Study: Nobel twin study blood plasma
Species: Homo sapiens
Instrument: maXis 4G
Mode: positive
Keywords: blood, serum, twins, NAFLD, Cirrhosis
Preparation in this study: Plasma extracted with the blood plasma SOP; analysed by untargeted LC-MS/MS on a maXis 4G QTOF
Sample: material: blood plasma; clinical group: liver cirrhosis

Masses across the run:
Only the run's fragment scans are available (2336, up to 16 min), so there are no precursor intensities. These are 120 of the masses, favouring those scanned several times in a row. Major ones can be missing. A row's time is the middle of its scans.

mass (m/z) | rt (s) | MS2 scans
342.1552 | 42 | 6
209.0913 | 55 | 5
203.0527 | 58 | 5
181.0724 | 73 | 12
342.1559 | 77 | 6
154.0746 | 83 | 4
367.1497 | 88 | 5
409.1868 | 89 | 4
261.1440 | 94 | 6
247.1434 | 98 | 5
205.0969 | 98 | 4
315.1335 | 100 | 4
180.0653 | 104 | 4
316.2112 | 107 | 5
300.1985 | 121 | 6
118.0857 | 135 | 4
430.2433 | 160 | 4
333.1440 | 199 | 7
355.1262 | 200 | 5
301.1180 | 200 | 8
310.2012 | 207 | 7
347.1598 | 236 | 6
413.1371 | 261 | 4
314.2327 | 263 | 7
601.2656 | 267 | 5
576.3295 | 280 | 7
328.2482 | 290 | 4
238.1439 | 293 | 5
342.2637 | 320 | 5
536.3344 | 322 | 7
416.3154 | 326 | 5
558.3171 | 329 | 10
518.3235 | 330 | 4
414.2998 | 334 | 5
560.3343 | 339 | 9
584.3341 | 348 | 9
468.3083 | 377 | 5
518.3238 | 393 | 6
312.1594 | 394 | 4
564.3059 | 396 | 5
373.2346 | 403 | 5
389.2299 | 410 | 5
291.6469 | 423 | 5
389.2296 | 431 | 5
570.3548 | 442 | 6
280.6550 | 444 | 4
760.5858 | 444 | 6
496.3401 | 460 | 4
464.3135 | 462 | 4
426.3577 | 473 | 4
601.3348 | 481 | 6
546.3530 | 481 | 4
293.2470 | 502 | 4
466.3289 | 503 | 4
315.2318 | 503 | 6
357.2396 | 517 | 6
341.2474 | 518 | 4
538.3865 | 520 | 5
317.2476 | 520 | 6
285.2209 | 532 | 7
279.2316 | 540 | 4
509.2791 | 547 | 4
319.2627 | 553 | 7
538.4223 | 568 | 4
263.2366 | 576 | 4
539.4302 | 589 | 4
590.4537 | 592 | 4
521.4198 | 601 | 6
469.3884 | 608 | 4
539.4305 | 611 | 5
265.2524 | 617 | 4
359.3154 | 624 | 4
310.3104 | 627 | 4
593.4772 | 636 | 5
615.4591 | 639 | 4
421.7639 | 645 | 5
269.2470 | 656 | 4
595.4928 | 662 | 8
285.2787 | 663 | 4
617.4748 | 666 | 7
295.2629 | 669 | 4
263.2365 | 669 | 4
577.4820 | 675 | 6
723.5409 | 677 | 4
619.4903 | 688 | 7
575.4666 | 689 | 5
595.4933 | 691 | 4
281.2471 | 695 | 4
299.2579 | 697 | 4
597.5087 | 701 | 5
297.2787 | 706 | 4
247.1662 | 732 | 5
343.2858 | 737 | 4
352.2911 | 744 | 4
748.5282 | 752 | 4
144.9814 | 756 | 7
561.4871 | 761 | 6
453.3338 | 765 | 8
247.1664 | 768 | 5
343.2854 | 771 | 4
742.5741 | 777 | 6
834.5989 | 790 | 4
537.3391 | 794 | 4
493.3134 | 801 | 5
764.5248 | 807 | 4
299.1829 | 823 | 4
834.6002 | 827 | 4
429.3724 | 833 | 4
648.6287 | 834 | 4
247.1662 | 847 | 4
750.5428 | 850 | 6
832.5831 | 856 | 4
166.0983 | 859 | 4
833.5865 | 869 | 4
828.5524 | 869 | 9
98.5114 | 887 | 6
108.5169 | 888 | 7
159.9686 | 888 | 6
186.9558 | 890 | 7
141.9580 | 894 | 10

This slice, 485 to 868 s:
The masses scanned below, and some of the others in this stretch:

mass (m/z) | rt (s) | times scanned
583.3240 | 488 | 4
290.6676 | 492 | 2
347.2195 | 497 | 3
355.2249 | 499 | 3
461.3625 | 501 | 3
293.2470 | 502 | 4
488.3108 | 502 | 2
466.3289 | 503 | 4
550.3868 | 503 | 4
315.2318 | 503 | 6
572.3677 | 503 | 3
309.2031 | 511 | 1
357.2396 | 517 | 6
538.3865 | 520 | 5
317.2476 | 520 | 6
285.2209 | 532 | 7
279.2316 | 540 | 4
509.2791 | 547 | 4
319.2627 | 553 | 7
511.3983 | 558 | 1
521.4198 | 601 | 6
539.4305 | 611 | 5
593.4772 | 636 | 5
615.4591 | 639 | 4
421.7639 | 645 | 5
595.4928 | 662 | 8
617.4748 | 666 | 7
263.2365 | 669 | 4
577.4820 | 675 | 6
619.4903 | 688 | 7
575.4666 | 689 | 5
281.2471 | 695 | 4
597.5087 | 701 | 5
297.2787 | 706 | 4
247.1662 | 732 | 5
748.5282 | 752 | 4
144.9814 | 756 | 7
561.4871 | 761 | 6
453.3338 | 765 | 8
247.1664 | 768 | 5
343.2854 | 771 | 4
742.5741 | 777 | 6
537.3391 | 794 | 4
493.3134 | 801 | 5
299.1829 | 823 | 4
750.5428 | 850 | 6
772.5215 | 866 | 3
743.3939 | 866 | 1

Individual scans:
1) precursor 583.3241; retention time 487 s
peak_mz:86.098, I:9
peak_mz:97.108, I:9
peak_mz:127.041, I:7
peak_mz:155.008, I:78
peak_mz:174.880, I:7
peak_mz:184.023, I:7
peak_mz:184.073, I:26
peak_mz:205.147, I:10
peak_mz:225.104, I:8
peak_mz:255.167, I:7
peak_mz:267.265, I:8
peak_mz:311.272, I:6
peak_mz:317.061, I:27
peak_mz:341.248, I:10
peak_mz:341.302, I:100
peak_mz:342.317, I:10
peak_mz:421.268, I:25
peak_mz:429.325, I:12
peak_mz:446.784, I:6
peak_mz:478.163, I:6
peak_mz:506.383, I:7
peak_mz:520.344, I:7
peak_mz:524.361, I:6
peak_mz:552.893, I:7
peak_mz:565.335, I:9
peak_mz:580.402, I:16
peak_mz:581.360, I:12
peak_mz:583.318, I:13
Ion formula probably C32H48NaO8+. A better scan would help confirm this.
Peak assignments: 311.272 = C23H35+ | 317.061 = C14H14NaO7+ | 341.248 = C23H33O2+ | 341.302 = C21H41O3+ | 421.268 = C26H38NaO3+ | 583.318 = C32H48NaO8+ (precursor)

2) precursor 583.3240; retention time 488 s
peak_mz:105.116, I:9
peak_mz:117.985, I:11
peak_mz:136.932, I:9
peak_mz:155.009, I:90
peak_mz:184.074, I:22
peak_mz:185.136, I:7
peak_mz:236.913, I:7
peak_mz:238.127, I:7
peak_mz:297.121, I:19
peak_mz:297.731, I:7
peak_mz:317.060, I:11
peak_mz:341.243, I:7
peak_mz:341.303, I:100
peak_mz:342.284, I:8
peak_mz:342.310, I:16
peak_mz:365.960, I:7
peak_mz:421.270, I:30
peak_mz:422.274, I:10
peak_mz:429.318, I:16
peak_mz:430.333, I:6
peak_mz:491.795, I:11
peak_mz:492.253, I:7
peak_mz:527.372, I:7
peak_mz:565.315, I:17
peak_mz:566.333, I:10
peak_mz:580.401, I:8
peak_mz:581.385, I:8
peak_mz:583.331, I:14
Tentatively the lipid LPI 18:0 (C27H53O12P, [M+H-H2O]+).
Peak assignments: 155.009 = C3H8O5P+ | 341.243 = C16H38O5P+ | 341.303 = C21H41O3+ | 421.270 = C21H42O6P+ | 429.318 = C24H45O6+

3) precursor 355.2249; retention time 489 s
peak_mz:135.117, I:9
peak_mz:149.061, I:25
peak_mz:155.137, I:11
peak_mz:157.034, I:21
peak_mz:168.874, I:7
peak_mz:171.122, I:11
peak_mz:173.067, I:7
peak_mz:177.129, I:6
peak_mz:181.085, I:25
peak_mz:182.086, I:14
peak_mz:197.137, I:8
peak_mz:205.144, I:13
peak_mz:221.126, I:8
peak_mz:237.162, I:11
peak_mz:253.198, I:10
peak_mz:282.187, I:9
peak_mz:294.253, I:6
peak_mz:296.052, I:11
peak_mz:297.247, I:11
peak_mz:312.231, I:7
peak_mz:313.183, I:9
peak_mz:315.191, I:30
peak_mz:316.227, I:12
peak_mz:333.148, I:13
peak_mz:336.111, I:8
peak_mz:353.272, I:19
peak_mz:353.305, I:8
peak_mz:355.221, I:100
Ion formula probably C21H32NaO3+. A better scan would help confirm this.

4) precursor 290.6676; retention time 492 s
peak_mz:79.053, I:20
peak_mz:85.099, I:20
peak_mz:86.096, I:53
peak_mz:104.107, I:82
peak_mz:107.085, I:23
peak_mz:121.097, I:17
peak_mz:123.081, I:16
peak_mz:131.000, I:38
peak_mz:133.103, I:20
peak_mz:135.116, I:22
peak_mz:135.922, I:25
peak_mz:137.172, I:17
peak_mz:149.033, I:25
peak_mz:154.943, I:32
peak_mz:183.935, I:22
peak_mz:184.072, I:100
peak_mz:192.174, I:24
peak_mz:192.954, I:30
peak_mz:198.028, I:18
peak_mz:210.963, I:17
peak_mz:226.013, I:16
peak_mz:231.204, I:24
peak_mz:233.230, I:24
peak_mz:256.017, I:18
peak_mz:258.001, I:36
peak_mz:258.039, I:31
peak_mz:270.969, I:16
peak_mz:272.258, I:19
Low-mass fragments fit 86.096 C5H12N+. No formula scored well. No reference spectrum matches.

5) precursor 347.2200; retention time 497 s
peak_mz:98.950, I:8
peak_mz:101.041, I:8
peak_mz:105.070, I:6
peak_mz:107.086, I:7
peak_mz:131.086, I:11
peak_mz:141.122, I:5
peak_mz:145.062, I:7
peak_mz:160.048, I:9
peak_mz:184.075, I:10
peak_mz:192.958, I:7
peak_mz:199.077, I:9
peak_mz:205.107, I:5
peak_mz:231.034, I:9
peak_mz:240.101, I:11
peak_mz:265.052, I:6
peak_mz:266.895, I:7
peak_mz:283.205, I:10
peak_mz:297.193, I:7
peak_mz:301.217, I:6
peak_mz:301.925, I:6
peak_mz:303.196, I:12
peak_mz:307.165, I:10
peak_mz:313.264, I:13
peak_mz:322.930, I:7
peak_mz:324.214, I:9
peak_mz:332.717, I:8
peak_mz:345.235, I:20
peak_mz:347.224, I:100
Low-mass fragments fit 107.086 C8H11+, 105.070 C8H9+. No formula scored well. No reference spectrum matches.

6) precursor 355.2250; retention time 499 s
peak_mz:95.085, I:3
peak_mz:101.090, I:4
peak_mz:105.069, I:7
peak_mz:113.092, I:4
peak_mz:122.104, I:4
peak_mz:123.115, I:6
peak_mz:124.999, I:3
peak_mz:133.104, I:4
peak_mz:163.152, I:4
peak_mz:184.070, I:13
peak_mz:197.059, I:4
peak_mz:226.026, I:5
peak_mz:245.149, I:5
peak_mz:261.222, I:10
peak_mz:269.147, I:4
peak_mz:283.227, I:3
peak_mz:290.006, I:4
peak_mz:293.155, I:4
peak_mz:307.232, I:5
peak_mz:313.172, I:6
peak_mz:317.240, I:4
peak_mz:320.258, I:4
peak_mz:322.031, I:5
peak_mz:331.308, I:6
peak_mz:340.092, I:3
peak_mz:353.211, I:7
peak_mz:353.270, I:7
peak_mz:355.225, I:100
Low-mass fragments fit 105.069 C8H9+, 95.085 C7H11+. No formula scored well. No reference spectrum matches.

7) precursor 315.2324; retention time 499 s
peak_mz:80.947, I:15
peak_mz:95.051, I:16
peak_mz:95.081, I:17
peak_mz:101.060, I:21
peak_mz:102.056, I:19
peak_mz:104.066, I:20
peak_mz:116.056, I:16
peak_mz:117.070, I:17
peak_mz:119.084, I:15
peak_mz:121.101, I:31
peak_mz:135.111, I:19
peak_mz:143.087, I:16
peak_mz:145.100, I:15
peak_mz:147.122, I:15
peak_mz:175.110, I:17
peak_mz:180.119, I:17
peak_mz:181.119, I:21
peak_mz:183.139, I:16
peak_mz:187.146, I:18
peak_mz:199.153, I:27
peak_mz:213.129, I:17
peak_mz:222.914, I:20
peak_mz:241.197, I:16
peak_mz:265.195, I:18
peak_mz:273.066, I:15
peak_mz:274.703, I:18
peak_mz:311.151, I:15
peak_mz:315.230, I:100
The ion is C21H31O2+. A better scan would help confirm this. Much of the strong signal is not assigned to this ion.

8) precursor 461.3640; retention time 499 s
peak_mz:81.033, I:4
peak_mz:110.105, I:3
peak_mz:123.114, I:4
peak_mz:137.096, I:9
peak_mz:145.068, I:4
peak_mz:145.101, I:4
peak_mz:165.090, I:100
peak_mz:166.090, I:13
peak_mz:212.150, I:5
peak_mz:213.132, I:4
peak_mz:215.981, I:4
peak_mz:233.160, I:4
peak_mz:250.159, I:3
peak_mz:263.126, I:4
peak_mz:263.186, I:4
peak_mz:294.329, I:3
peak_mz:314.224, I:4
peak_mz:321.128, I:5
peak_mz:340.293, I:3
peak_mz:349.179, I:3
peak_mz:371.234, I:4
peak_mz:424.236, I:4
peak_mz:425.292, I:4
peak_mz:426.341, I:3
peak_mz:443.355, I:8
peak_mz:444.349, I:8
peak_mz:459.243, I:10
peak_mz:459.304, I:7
Tentatively 13'-carboxy-alpha-tocopherol, Cc1c(C)c2c(c(C)c1O)CCC(C)(CCCC(C)CCCC(C)CCCC(C)C(=O)O)O2 or a related isomer (C29H48O4, [M+H]+). A better scan would help confirm this.
Peak assignments: 81.033 = C5H5O+ | 137.096 = C9H13O+ | 165.090 = C10H13O2+

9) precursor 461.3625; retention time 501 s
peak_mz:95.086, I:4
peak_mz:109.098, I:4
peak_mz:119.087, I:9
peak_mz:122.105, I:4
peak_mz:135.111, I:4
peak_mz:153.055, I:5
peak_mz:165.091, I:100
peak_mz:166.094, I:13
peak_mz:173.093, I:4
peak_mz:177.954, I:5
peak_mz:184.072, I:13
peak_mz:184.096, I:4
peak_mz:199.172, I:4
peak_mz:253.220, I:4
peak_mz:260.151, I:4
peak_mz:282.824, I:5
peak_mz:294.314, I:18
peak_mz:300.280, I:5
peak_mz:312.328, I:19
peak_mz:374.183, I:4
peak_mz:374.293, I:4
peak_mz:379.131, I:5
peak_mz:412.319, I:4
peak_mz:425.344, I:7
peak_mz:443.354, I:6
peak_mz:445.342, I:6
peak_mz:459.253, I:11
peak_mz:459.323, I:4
Tentatively 13'-carboxy-alpha-tocopherol, Cc1c(C)c2c(c(C)c1O)CCC(C)(CCCC(C)CCCC(C)CCCC(C)C(=O)O)O2 or a related isomer (C29H48O4, [M+H]+). Class: Prenol lipids.
Peak assignments: 95.086 = C7H11+ | 165.091 = C10H13O2+

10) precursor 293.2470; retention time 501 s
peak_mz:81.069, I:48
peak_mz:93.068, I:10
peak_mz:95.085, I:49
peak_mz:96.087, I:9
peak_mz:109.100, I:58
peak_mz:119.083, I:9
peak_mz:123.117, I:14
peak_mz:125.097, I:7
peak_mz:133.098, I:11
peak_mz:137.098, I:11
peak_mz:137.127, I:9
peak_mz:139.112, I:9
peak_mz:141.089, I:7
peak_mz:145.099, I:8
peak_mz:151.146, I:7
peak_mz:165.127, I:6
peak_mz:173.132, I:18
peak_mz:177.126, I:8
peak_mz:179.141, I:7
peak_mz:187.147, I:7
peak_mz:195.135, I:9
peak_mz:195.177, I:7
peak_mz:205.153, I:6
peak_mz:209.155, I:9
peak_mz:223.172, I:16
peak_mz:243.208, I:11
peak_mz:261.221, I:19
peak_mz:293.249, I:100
Neutral losses: CH4O to 261.221. Low-mass fragments fit 165.127 C11H17O+, 123.117 C9H15+, 95.085 C7H11+. No formula scored well. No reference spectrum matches.

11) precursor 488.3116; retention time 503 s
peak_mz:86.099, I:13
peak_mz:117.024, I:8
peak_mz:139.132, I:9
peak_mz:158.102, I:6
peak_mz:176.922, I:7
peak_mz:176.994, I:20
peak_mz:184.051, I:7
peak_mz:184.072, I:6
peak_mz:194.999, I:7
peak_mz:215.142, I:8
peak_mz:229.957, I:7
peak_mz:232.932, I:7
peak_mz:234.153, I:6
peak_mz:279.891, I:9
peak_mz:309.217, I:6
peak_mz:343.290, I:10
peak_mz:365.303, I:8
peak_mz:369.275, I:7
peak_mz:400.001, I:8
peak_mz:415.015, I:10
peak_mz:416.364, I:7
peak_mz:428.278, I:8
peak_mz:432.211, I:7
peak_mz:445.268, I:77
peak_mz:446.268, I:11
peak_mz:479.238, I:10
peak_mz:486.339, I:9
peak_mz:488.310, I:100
Tentatively the lipid LPE O-18:1 (C23H48NO6P, [M+Na]+). A better scan would help confirm this.
Peak assignments: 215.142 = C15H19O+ | 369.275 = C18H42O5P+ | 445.268 = C21H43NaO6P+ | 488.310 = C23H48NNaO6P+ (precursor)

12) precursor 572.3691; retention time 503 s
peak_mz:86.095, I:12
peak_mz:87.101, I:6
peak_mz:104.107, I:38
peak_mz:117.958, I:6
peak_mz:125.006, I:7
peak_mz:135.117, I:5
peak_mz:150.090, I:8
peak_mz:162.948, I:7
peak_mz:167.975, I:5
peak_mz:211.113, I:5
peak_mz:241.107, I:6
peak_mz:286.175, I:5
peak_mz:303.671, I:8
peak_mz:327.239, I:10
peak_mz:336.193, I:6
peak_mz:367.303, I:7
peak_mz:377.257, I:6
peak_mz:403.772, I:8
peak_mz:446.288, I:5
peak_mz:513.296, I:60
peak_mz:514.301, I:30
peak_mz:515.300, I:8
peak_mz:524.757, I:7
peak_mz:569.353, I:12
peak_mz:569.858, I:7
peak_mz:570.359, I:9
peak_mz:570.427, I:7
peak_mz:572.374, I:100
Neutral losses: C3H9N to 513.296. Low-mass fragments fit 104.107 C5H14NO+. Commonly read as 104.107 (choline), though other structures fit. No formula scored well. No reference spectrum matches.

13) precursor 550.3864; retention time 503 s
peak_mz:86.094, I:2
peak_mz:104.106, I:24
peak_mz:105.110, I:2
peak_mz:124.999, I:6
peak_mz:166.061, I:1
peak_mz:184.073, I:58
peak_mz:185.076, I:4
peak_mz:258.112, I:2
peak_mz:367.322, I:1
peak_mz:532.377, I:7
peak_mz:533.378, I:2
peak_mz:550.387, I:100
LPC 20:1, C28H56NO7P, [M+H]+; lysophosphatidylcholine by its class-specific fragments.
Peak assignments: 104.106 = C5H14NO+ | 124.999 = C2H6O4P+ | 184.073 = C5H15NO4P+ | 550.387 = C28H57NO7P+ (precursor)

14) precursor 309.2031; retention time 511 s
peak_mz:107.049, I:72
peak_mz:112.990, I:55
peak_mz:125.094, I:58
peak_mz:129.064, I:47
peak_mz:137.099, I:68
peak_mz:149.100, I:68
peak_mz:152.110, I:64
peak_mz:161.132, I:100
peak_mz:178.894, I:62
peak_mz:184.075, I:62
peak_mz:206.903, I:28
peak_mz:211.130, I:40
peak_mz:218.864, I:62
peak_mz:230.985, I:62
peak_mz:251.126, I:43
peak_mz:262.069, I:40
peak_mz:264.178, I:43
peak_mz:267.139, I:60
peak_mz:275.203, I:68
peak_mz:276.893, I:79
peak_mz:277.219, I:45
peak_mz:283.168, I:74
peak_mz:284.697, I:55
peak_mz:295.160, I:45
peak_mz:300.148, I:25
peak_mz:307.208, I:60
Low-mass fragments fit 107.049 C7H7O+. No formula scored well. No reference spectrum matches.

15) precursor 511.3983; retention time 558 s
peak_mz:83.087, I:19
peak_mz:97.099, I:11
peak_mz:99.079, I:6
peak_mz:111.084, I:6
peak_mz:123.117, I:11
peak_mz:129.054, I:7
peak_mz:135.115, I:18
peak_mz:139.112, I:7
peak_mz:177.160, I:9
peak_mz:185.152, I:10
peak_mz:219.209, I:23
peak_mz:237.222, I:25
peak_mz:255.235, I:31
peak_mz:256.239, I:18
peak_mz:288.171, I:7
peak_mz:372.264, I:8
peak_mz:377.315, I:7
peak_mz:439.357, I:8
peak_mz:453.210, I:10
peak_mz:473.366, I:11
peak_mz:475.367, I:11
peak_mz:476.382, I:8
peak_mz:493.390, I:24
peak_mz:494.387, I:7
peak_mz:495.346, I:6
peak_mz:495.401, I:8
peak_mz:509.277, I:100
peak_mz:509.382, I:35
Low-mass fragments fit 139.112 C9H15O+, 129.054 C6H9O3+, 123.117 C9H15+. No formula scored well. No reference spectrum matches.

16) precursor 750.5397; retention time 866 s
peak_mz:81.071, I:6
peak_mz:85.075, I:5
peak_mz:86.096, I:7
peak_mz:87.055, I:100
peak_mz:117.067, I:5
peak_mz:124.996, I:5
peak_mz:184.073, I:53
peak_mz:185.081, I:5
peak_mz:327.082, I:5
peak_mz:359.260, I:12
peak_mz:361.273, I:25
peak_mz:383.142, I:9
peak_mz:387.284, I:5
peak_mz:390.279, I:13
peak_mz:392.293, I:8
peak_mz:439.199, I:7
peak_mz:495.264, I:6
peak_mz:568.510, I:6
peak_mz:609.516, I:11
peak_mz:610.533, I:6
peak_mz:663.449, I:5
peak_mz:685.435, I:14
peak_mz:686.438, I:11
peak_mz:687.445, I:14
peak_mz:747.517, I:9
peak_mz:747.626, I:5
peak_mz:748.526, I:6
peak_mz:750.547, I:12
Ion formula probably C43H77NO7P+. A better scan would help confirm this. Much of the strong signal is not assigned to this ion.

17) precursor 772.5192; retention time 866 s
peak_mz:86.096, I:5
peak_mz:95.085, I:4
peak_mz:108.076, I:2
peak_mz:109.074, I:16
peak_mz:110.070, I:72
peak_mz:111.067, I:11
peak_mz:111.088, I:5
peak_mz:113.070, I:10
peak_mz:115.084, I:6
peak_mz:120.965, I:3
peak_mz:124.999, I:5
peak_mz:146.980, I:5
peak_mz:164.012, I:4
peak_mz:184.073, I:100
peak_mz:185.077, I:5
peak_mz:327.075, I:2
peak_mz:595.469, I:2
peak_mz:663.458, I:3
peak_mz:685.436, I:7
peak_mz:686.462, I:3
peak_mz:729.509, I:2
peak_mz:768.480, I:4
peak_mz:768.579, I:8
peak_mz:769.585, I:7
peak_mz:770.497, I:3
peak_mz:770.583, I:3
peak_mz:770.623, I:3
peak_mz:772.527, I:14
Low-mass fragments fit 113.070 C5H9N2O+, 110.070 C5H8N3+. Commonly read as 110.070 (histidine immonium), though other structures fit. No formula scored well. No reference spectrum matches.

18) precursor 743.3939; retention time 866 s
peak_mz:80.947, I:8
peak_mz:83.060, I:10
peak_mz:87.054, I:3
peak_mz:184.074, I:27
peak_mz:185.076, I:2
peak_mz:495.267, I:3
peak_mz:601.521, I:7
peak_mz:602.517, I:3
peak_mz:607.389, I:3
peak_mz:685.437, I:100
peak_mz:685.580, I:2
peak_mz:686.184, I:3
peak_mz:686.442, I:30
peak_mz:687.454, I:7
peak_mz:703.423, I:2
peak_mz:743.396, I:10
Ion formula probably C32H55N8O12+. The call may need more than this one scan. Much of the strong signal is not assigned to this ion.

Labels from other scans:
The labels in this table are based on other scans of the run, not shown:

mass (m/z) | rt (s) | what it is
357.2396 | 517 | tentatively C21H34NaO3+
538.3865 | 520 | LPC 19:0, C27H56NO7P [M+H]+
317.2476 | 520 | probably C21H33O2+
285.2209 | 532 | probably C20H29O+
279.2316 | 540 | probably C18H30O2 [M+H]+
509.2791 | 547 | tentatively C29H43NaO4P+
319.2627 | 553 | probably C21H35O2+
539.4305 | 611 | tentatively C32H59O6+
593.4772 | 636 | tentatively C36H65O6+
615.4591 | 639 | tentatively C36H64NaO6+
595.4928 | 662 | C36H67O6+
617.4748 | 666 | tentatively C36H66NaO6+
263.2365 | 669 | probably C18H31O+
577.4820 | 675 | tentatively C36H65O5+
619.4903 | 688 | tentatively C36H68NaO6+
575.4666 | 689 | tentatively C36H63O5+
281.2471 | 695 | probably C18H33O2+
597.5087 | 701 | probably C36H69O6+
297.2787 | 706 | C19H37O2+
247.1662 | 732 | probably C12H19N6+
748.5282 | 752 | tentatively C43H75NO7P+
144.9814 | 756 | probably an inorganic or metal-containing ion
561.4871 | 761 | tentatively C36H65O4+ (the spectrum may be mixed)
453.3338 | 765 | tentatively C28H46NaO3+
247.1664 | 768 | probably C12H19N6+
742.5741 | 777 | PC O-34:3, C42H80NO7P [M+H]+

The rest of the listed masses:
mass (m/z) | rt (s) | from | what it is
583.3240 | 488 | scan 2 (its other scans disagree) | tentatively LPI 18:0, C27H53O12P [M+H-H2O]+
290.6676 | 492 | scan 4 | unknown
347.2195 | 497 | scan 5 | unknown
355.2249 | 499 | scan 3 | tentatively C21H32NaO3+
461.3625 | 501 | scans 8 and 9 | tentatively 13'-carboxy-alpha-tocopherol or an isomer, C29H48O4 [M+H]+
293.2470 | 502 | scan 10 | unknown
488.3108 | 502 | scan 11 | tentatively LPE O-18:1, C23H48NO6P [M+Na]+
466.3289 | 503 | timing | probably [M+H]+ of the molecule that gives 488.3108 (tentatively LPE O-18:1)
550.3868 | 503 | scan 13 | LPC 20:1, C28H56NO7P [M+H]+
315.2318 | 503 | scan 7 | probably C21H31O2+ (the spectrum may be mixed)
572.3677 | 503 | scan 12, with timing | probably [M+Na]+ of the molecule that gives 550.3868 (LPC 20:1)
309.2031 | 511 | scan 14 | unknown
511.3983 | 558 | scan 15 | unknown
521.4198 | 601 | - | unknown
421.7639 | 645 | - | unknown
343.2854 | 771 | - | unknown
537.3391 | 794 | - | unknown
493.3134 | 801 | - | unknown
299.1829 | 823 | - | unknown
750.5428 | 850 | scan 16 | tentatively C43H77NO7P+ (the spectrum may be mixed)
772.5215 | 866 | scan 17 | unknown
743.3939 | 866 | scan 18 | tentatively C32H55N8O12+ (the spectrum may be mixed)

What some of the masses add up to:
- At 502 s, 2 masses probably come from one molecule, tentatively LPE O-18:1 (C23H48NO6P): 488.3108 [M+Na]+ and 466.3289 [M+H]+.
- At 503 s, 2 masses probably come from one molecule, LPC 20:1 (C28H56NO7P): 550.3868 [M+H]+ and 572.3677 [M+Na]+.